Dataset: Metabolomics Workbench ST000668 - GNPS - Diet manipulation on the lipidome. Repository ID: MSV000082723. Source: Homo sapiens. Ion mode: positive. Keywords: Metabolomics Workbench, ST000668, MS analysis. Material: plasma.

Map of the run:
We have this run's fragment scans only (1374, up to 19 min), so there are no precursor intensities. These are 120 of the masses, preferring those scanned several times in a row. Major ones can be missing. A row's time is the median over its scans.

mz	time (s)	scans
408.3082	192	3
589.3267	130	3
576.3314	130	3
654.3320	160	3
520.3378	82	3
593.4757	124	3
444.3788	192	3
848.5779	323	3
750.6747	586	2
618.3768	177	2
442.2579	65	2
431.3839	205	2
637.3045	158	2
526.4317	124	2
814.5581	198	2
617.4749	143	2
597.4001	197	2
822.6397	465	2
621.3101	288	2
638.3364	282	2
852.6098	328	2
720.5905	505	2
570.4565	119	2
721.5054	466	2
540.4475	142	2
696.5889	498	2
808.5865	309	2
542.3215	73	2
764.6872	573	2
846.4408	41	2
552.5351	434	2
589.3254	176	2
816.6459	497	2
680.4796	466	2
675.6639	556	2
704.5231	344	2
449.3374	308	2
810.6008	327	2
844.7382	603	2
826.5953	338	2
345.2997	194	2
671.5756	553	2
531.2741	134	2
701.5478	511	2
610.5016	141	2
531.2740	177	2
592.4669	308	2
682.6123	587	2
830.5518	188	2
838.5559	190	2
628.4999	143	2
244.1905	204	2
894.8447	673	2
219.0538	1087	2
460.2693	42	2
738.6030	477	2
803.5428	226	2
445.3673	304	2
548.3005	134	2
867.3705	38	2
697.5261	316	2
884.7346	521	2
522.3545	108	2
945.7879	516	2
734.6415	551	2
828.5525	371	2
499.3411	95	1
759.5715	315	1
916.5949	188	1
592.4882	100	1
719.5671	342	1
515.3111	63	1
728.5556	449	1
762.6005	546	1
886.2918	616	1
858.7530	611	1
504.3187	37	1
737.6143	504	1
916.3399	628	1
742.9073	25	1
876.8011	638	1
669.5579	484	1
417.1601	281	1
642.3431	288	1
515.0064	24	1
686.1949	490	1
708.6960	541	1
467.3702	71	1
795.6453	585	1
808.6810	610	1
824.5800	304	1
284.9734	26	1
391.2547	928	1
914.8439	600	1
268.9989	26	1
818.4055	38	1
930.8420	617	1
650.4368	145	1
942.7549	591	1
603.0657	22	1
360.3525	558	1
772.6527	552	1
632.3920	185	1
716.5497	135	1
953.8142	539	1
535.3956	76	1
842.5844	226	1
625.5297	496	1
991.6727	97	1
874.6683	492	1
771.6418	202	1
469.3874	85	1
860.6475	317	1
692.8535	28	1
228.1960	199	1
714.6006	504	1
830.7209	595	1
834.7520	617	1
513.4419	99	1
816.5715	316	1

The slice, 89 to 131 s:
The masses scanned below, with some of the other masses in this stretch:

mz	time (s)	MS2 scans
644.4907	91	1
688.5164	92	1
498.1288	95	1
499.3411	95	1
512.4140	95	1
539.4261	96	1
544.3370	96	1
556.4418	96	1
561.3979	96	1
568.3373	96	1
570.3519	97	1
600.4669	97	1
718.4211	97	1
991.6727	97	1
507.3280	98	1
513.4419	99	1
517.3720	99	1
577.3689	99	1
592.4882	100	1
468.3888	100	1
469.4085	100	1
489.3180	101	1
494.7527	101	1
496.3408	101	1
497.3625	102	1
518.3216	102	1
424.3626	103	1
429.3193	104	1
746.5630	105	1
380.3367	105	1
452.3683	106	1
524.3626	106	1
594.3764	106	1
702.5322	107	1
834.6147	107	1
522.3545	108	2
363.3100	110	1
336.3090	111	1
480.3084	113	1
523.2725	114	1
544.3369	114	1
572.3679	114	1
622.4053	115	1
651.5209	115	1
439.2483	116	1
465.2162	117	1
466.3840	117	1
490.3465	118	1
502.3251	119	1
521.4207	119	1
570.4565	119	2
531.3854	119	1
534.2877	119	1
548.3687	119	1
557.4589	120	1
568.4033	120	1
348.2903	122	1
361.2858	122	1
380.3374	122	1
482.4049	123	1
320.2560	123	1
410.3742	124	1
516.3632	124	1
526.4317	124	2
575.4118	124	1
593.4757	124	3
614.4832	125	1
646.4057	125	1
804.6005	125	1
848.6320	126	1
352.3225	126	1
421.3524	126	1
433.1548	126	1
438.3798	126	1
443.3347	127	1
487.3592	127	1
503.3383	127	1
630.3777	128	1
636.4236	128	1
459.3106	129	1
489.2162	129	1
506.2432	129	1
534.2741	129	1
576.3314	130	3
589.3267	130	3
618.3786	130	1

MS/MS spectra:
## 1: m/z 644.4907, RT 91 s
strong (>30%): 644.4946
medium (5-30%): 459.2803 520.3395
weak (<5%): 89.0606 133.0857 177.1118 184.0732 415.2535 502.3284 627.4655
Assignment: Likely formula C32H66O11 ([M+NH4]+, ion C32H70NO11+). Estimated probability 0.89.
Assigned peaks:
- 89.0606 C4H9O2+
- 133.0857 C6H13O3+
- 177.1118 C8H17O4+
- 415.2535 C18H39O10+
- 459.2803 C20H43O11+
- 627.4655 C32H67O11+
- 644.4946 C32H70NO11+ (precursor)
Ranked candidates for C32H66O11 [M+NH4]+:
- CCCCCCCCCCCCOCCOCCOCCOCCOCCOCCOCCOCCOCCOCCO 0.35
- CCCCCCCCCCC(C)OCCOCCOCCOCCOCCOCCOCCOCCOCCOCCO (in silico) 0.03
- something else 0.62

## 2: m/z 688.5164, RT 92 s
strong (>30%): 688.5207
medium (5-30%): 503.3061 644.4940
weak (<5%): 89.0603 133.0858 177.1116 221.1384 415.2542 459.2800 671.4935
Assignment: Candidate ion formulas, none certain: C38H74NO7S+ 0.08.

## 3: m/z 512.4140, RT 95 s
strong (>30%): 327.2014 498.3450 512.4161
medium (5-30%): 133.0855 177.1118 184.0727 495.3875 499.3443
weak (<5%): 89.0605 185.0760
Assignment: Likely formula C26H54O8 ([M+NH4]+, ion C26H58NO8+). Estimated probability 0.90.
Assigned peaks:
- 89.0605 C4H9O2+
- 133.0855 C6H13O3+
- 177.1118 C8H17O4+
- 327.2014 C14H31O8+
- 495.3875 C26H55O8+
- 512.4161 C26H58NO8+ (precursor)
Ranked candidates for C26H54O8 [M+NH4]+:
- Dodecylheptaglycol, CCCCCCCCCCCCOCCOCCOCCOCCOCCOCCOCCO 0.17
- CCCCCCCCCCC(C)OCCOCCOCCOCCOCCOCCOCCO (in silico) 0.06
- CCCCCCCC(CCCC)OCCOCCOCCOCCOCCOCCOCCO 0.05
- something else 0.72

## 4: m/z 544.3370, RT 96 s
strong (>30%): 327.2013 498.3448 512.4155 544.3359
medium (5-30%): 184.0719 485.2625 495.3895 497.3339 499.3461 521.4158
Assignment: Ion formula probably C26H52NNaO7P+.

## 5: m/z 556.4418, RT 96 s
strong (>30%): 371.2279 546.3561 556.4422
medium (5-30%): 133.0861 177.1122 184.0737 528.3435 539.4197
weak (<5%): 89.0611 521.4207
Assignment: Composition C28H62NO9+; not identified further.

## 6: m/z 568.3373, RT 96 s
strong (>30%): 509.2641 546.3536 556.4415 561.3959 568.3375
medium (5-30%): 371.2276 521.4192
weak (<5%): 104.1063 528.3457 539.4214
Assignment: Composition C28H52NNaO7P+; not identified further. This ion alone may not settle the call. Much of the strong signal is not assigned to this ion.

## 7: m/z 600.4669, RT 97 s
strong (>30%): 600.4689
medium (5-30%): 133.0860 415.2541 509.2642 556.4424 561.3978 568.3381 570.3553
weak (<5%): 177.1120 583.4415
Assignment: [M+NH4]+ of C30H62O10; a weak lead is Polidocanol, CCCCCCCCCCCCOCCOCCOCCOCCOCCOCCOCCOCCOCCO or something close to it.

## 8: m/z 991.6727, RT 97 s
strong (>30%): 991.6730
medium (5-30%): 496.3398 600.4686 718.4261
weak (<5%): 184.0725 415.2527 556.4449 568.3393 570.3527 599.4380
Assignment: A weak lead: LPC 16:0, C24H50NO7P, [2M+H]+. This ion alone may not settle the call. Estimated probability 0.66.
Assigned peaks:
- 184.0725 C5H15NO4P+
- 568.3393 C23H56NO10P2+
- 991.6730 C48H101N2O14P2+ (precursor)

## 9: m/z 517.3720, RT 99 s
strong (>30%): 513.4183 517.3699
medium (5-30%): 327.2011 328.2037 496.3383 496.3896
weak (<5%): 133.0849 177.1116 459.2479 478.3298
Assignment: Appears at about the same time as scan 3, and together they fit one molecule, C26H54O8, as [M+NH4]+ there and [M+Na]+ here. That would make the ion C26H54NaO8+.

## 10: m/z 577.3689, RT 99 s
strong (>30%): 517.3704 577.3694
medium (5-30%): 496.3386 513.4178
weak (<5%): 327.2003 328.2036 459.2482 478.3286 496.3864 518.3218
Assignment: Ion formula probably C28H58KO9+. This ion alone may not settle the call.

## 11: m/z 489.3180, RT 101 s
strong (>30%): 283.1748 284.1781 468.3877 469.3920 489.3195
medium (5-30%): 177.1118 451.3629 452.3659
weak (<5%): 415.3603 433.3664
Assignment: Composition C24H50KO7+; not identified further. This ion alone may not settle the call. Much of the strong signal is not assigned to this ion.

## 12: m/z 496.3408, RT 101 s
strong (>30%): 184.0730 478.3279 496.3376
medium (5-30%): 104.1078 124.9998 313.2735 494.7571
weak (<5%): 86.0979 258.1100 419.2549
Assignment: Elutes with scan 8, and together they fit one molecule, C24H50NO7P, as [2M+H]+ there and [M+H]+ here. [M+H]+ of LPC 16:0, C24H50NO7P (rule-based lipid annotation).
Assigned peaks:
- 104.1078 C5H14NO+
- 124.9998 C2H6O4P+
- 184.0730 C5H15NO4P+
- 258.1100 C8H21NO6P+
- 313.2735 C19H37O3+
- 419.2549 C21H40O6P+
- 478.3279 C24H49NO6P+
- 496.3376 C24H51NO7P+ (precursor)

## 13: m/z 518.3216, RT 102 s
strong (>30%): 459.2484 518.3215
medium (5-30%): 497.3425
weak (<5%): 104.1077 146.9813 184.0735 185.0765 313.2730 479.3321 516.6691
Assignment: Appears at about the same time as scan 12, and together they fit one molecule, C24H50NO7P, as [M+H]+ there and [M+Na]+ here. Probably LPC 16:0, C24H50NO7P, as [M+Na]+. Estimated probability 0.77.
Assigned peaks:
- 104.1077 C5H14NO+
- 146.9813 C2H5NaO4P+
- 313.2730 C19H37O3+
- 459.2484 C21H41NaO7P+
- 518.3215 C24H50NNaO7P+ (precursor)

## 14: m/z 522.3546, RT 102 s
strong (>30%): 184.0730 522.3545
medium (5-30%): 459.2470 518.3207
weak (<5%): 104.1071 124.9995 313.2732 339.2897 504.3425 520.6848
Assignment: Level 3: LPC 18:1 | C26H52NO7P | [M+H]+.
Assigned peaks:
- 184.0730 C5H15NO4P+
- 504.3425 C26H51NO6P+
- 522.3545 C26H53NO7P+ (precursor)

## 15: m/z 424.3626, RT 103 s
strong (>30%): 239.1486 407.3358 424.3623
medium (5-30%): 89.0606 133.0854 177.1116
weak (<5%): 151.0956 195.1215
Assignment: [M+NH4]+ of C22H46O6; probably Laureth-5, CCCCCCCCCCCCOCCOCCOCCOCCOCCO or a near isomer. Estimated probability 0.78.
Assigned peaks:
- 239.1486 C10H23O6+
- 407.3358 C22H47O6+
- 424.3623 C22H50NO6+ (precursor)

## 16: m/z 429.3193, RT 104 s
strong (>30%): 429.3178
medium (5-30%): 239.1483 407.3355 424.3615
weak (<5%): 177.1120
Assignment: Elutes with scan 15, and the two masses fit one molecule, C22H46O6, as [M+NH4]+ there and [M+Na]+ here. So this ion is probably C22H46NaO6+.

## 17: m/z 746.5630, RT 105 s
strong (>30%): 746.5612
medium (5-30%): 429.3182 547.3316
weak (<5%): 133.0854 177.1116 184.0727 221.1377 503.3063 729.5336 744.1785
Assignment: Ion formula probably C37H80NO13+. Estimated probability 0.56.
Assigned peaks:
- 133.0854 C6H13O3+
- 177.1116 C8H17O4+
- 221.1377 C10H21O5+
- 503.3063 C22H47O12+
- 547.3316 C24H51O13+
- 729.5336 C37H77O13+
- 746.5612 C37H80NO13+ (precursor)
Ranked candidates for C37H76O13 [M+NH4]+:
- CCCCCCCCCCCCCOCCOCCOCCOCCOCCOCCOCCOCCOCCOCCOCCOCCO 0.17
- CCCCCCCCCCCC(C)OCCOCCOCCOCCOCCOCCOCCOCCOCCOCCOCCOCCO (in silico) 0.04
- something else 0.79

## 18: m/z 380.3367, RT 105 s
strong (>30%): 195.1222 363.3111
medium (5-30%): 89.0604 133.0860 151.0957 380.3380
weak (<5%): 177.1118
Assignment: [M+NH4]+ of C20H42O5; probably 3,6,9,12-Tetraoxatetracosan-1-ol, CCCCCCCCCCCCOCCOCCOCCOCCO or a near isomer. Estimated probability 0.79. Class: Organooxygen compounds.
Assigned peaks:
- 151.0957 C6H15O4+
- 195.1222 C8H19O5+
- 363.3111 C20H43O5+
- 380.3380 C20H46NO5+ (precursor)

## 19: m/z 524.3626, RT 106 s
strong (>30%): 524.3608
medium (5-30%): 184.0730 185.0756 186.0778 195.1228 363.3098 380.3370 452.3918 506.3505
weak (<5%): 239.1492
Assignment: Composition C26H53NO7P+; not identified further. The selected precursor is its M+2 isotope peak.

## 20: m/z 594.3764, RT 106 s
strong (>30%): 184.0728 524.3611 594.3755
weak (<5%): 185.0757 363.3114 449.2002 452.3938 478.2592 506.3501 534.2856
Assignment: Composition C29H57NO9P+; not identified further.

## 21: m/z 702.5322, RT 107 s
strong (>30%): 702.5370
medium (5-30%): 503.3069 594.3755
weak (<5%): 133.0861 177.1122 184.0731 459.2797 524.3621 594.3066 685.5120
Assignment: Ion formula probably C35H76NO12+. Estimated probability 0.64.
Assigned peaks:
- 133.0861 C6H13O3+
- 177.1122 C8H17O4+
- 459.2797 C20H43O11+
- 503.3069 C22H47O12+
- 685.5120 C35H73O12+
- 702.5370 C35H76NO12+ (precursor)
Ranked candidates for C35H72O12 [M+NH4]+:
- CCCCCCCCCCCCCOCCOCCOCCOCCOCCOCCOCCOCCOCCOCCOCCO 0.13
- CCCCCCCCCCCC(C)OCCOCCOCCOCCOCCOCCOCCOCCOCCOCCOCCO (in silico) 0.08
- something else 0.79

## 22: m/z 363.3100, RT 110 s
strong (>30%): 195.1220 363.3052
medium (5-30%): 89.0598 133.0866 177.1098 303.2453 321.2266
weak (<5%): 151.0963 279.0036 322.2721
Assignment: Appears at about the same time as scan 18, and together they fit one molecule, C20H42O5, as [M+NH4]+ there and [M+H]+ here. Without that clue: Candidate ion formulas, none certain: C20H43O5+ 0.56. Top candidate: [M+H]+ of C20H42O5. Assuming C20H43O5+: assigned ions: 195.1220 C8H19O5+, 151.0963 C6H15O4+. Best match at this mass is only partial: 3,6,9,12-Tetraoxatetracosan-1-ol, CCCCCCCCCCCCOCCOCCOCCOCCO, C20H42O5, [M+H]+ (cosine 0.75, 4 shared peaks).

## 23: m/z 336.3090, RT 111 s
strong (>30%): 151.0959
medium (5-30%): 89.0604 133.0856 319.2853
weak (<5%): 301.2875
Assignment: [M+NH4]+ of C18H38O4; probably Triethylene Glycol Monododecyl Ether, CCCCCCCCCCCCOCCOCCOCCO or a near isomer. Estimated probability 0.80.
Assigned peaks:
- 151.0959 C6H15O4+
- 319.2853 C18H39O4+

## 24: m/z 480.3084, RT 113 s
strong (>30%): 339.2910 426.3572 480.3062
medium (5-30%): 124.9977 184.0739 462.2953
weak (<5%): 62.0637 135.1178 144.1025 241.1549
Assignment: Composition C23H47NO7P+; not identified further.

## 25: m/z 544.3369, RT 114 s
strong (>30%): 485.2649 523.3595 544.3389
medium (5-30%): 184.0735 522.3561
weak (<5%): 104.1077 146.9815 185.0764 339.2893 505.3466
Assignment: Composition C26H52NNaO7P+; not identified further.

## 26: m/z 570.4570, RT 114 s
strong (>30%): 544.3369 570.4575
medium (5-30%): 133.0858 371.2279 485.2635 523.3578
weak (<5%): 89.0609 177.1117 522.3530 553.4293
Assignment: Likely formula C29H60O9 ([M+NH4]+, ion C29H64NO9+).

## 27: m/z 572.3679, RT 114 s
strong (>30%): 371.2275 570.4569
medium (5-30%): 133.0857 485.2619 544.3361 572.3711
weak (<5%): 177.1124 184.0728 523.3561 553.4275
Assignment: Ion formula probably C30H55NO7P+. This scan alone may not settle the call. Much of the strong signal is not assigned to this ion.

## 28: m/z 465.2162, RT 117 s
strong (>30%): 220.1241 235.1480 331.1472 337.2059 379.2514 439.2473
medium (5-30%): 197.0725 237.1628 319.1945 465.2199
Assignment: Unassigned.

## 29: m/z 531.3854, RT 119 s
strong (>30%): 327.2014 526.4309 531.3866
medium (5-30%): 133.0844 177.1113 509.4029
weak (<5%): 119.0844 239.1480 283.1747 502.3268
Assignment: Composition C27H56NaO8+; not identified further. This ion alone may not settle the call. Much of the strong signal is not assigned to this ion.

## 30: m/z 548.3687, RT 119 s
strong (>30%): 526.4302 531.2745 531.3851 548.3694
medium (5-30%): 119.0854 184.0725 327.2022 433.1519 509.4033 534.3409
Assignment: Ion formula probably C28H55NO7P+. Much of the strong signal is not assigned to this ion.

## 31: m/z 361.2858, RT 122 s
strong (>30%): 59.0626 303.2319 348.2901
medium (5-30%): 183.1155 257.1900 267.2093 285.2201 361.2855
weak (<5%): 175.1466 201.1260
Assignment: Ion formula probably C22H37N2O2+. This ion alone may not settle the call. Much of the strong signal is not assigned to this ion.

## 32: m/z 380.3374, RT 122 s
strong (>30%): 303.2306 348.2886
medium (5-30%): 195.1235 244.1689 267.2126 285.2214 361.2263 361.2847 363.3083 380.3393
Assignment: No confident match or formula.

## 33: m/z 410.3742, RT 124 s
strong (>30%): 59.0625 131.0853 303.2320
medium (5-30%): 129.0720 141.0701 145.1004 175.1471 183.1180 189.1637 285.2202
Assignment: Fragments with one fitting formula: 141.0701 C11H9+, 131.0853 C10H11+.

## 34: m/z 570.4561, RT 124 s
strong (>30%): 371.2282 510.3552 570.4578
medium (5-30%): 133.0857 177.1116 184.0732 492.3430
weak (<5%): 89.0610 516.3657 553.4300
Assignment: Likely formula C29H60O9 ([M+NH4]+, ion C29H64NO9+). This scan alone may not settle the call. Estimated probability 0.85.
Assigned peaks:
- 133.0857 C6H13O3+
- 177.1116 C8H17O4+
- 371.2282 C16H35O9+
- 553.4300 C29H61O9+
- 570.4578 C29H64NO9+ (precursor)
Ranked candidates for C29H60O9 [M+NH4]+:
- CCCCCCCCCCCC(C)OCCOCCOCCOCCOCCOCCOCCOCCO 0.23
- CCCCCCCCCCCCCOCCOCCOCCOCCOCCOCCOCCOCCO 0.06
- CC(C)CCCCCCCCCCOCCOCCOCCOCCOCCOCCOCCOCCO 0.04
- something else 0.67

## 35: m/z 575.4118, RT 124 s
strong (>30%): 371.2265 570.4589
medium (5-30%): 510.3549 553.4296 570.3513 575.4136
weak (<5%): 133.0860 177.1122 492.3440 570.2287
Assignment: Composition C29H60NaO9+; not identified further. This ion alone may not settle the call. Much of the strong signal is not assigned to this ion.

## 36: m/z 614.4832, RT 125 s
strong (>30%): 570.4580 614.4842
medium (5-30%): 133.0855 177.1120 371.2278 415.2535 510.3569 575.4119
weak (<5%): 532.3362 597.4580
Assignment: Ion formula probably C31H68NO10+.

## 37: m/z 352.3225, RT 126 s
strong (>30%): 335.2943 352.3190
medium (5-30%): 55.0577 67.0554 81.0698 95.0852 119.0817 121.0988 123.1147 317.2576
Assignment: Ion formula probably C22H42NO2+. This scan alone may not settle the call.

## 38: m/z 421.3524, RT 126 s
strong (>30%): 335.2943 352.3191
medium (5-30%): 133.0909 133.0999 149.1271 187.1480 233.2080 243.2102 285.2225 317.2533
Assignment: Ion formula probably C23H49O6+. This scan alone may not settle the call.

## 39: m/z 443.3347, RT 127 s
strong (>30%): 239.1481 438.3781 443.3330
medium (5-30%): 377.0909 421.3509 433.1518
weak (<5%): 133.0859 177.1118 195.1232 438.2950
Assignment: Composition C23H48NaO6+; not identified further. This ion alone may not settle the call.

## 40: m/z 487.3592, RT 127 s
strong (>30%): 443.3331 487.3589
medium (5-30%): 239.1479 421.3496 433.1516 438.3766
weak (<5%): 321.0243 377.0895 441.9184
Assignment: Likely formula C25H52O7 ([M+Na]+, ion C25H52NaO7+). This ion alone may not settle the call. Estimated probability 0.87.
Assigned peaks:
- 239.1479 C10H23O6+
- 421.3496 C23H49O6+
- 487.3589 C25H52NaO7+ (precursor)

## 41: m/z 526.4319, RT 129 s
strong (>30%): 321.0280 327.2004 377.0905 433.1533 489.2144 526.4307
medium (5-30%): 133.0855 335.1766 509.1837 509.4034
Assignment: Likely formula C27H56O8 ([M+NH4]+, ion C27H60NO8+). Much of the strong signal is not assigned to this ion.

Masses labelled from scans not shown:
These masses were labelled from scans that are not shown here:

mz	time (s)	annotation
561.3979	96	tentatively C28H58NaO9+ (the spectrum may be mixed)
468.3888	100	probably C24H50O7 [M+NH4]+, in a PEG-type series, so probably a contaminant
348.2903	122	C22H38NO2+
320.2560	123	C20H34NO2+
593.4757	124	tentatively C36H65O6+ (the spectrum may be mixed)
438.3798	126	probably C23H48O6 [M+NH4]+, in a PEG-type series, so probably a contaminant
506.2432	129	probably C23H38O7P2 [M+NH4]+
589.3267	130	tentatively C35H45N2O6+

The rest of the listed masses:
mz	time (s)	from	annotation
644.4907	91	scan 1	probably C32H66O11 [M+NH4]+, in a PEG-type series, so probably a contaminant
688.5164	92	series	likely a PEG-type polymer or detergent, in a series 44.026 Da apart in neutral mass
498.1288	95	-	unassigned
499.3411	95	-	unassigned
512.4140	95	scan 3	probably C26H54O8 [M+NH4]+, in a PEG-type series, so probably a contaminant
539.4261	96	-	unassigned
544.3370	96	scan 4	tentatively C26H52NNaO7P+
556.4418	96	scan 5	probably C28H62NO9+, in a PEG-type series, so probably a contaminant
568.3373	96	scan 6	probably C28H52NNaO7P+ (the spectrum may be mixed)
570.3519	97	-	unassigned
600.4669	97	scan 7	tentatively Polidocanol or an isomer, C30H62O10 [M+NH4]+, usually a lab contaminant
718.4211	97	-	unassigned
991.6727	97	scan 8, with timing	probably [2M+H]+ of the molecule that gives 496.3408 (LPC 16:0)
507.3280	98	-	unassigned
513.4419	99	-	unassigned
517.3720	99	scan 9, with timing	probably [M+Na]+ of the molecule that gives 512.4140 (C26H54O8), in a PEG-type series, so probably a contaminant
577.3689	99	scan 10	tentatively C28H58KO9+
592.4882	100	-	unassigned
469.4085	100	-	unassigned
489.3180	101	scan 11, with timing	probably [M+K]+ of the molecule that gives 468.3888 (C24H50O7), in a PEG-type series, so probably a contaminant
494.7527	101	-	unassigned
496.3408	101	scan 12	LPC 16:0, C24H50NO7P [M+H]+
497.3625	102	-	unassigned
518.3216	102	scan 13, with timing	probably [M+Na]+ of the molecule that gives 496.3408 (LPC 16:0)
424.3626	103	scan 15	likely Laureth-5 or an isomer, C22H46O6 [M+NH4]+, usually a lab contaminant
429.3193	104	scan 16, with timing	probably [M+Na]+ of the molecule that gives 424.3626 (likely Laureth-5 or an isomer), usually a lab contaminant
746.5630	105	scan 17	tentatively C37H80NO13+
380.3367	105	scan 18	likely 3,6,9,12-Tetraoxatetracosan-1-ol or an isomer, C20H42O5 [M+NH4]+, usually a lab contaminant
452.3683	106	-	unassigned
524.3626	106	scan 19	perhaps an isotope peak of C26H53NO7P+
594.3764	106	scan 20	probably C29H57NO9P+
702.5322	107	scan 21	tentatively C35H76NO12+
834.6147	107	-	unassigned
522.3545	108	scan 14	LPC 18:1, C26H52NO7P [M+H]+
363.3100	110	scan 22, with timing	probably [M+H]+ of the molecule that gives 380.3367 (likely 3,6,9,12-Tetraoxatetracosan-1-ol or an isomer), usually a lab contaminant
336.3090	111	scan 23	likely Triethylene Glycol Monododecyl Ether or an isomer, C18H38O4 [M+NH4]+, usually a lab contaminant
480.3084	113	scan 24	probably C23H47NO7P+
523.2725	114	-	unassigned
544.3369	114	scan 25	probably C26H52NNaO7P+
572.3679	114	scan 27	tentatively C30H55NO7P+ (the spectrum may be mixed)
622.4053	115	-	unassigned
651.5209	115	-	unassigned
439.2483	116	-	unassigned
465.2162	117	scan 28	unassigned
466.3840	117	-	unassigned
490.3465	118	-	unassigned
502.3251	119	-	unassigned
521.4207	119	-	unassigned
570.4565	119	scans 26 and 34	probably C29H60O9 [M+NH4]+, in a PEG-type series, so probably a contaminant
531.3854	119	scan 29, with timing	probably [M+Na]+ of the molecule that gives 526.4317 (C27H56O8), in a PEG-type series, so probably a contaminant
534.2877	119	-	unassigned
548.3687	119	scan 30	tentatively C28H55NO7P+ (the spectrum may be mixed)
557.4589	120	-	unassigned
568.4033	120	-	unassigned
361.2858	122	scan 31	tentatively C22H37N2O2+ (the spectrum may be mixed)
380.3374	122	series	likely a PEG-type polymer or detergent, in a series 44.026 Da apart in neutral mass
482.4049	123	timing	probably [M+NH4]+ of the molecule that gives 487.3592 (C25H52O7)
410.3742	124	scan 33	unassigned
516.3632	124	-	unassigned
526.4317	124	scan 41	probably C27H56O8 [M+NH4]+ (the spectrum may be mixed), in a PEG-type series, so probably a contaminant
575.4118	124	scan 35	probably C29H60NaO9+ (the spectrum may be mixed)
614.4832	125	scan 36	tentatively C31H68NO10+, in a PEG-type series, so probably a contaminant
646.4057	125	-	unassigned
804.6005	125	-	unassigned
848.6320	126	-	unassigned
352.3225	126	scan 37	tentatively C22H42NO2+
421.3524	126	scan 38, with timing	probably [M+H]+ of the molecule that gives 438.3798 (C23H48O6), in a PEG-type series, so probably a contaminant
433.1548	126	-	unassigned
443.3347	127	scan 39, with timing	probably [M+Na]+ of the molecule that gives 438.3798 (C23H48O6), in a PEG-type series, so probably a contaminant
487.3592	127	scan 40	probably C25H52O7 [M+Na]+
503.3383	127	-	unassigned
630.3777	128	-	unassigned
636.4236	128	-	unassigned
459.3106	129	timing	probably [M+K]+ of the molecule that gives 438.3798 (C23H48O6), in a PEG-type series, so probably a contaminant
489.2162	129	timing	probably [M+H]+ of the molecule that gives 506.2432 (C23H38O7P2)
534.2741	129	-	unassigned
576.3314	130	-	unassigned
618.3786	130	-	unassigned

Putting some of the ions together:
- At 95 s, 2 masses probably come from one molecule, C26H54O8, in a PEG-type series, so probably a contaminant: 512.4140 [M+NH4]+ and 517.3720 [M+Na]+.
- At 100 s, 2 masses probably come from one molecule, C24H50O7, in a PEG-type series, so probably a contaminant: 468.3888 [M+NH4]+ and 489.3180 [M+K]+.
- At 101 s, 3 masses probably come from one molecule, LPC 16:0 (C24H50NO7P): 496.3408 [M+H]+, 518.3216 [M+Na]+ and 991.6727 [2M+H]+.
- At 103 s, 2 masses probably come from one molecule, likely Laureth-5 or an isomer (C22H46O6), usually a lab contaminant: 424.3626 [M+NH4]+ and 429.3193 [M+Na]+.
- At 105 s, 2 masses probably come from one molecule, likely 3,6,9,12-Tetraoxatetracosan-1-ol or an isomer (C20H42O5), usually a lab contaminant: 380.3367 [M+NH4]+ and 363.3100 [M+H]+.
- At 124 s, 2 masses probably come from one molecule, C27H56O8, in a PEG-type series, so probably a contaminant: 526.4317 [M+NH4]+ and 531.3854 [M+Na]+.
- At 126 s, 4 masses probably come from one molecule, C23H48O6, in a PEG-type series, so probably a contaminant: 438.3798 [M+NH4]+, 421.3524 [M+H]+, 443.3347 [M+Na]+ and 459.3106 [M+K]+.
- At 127 s, 2 masses probably come from one molecule, C25H52O7: 487.3592 [M+Na]+ and 482.4049 [M+NH4]+.
- At 129 s, 2 masses probably come from one molecule, C23H38O7P2: 506.2432 [M+NH4]+ and 489.2162 [M+H]+.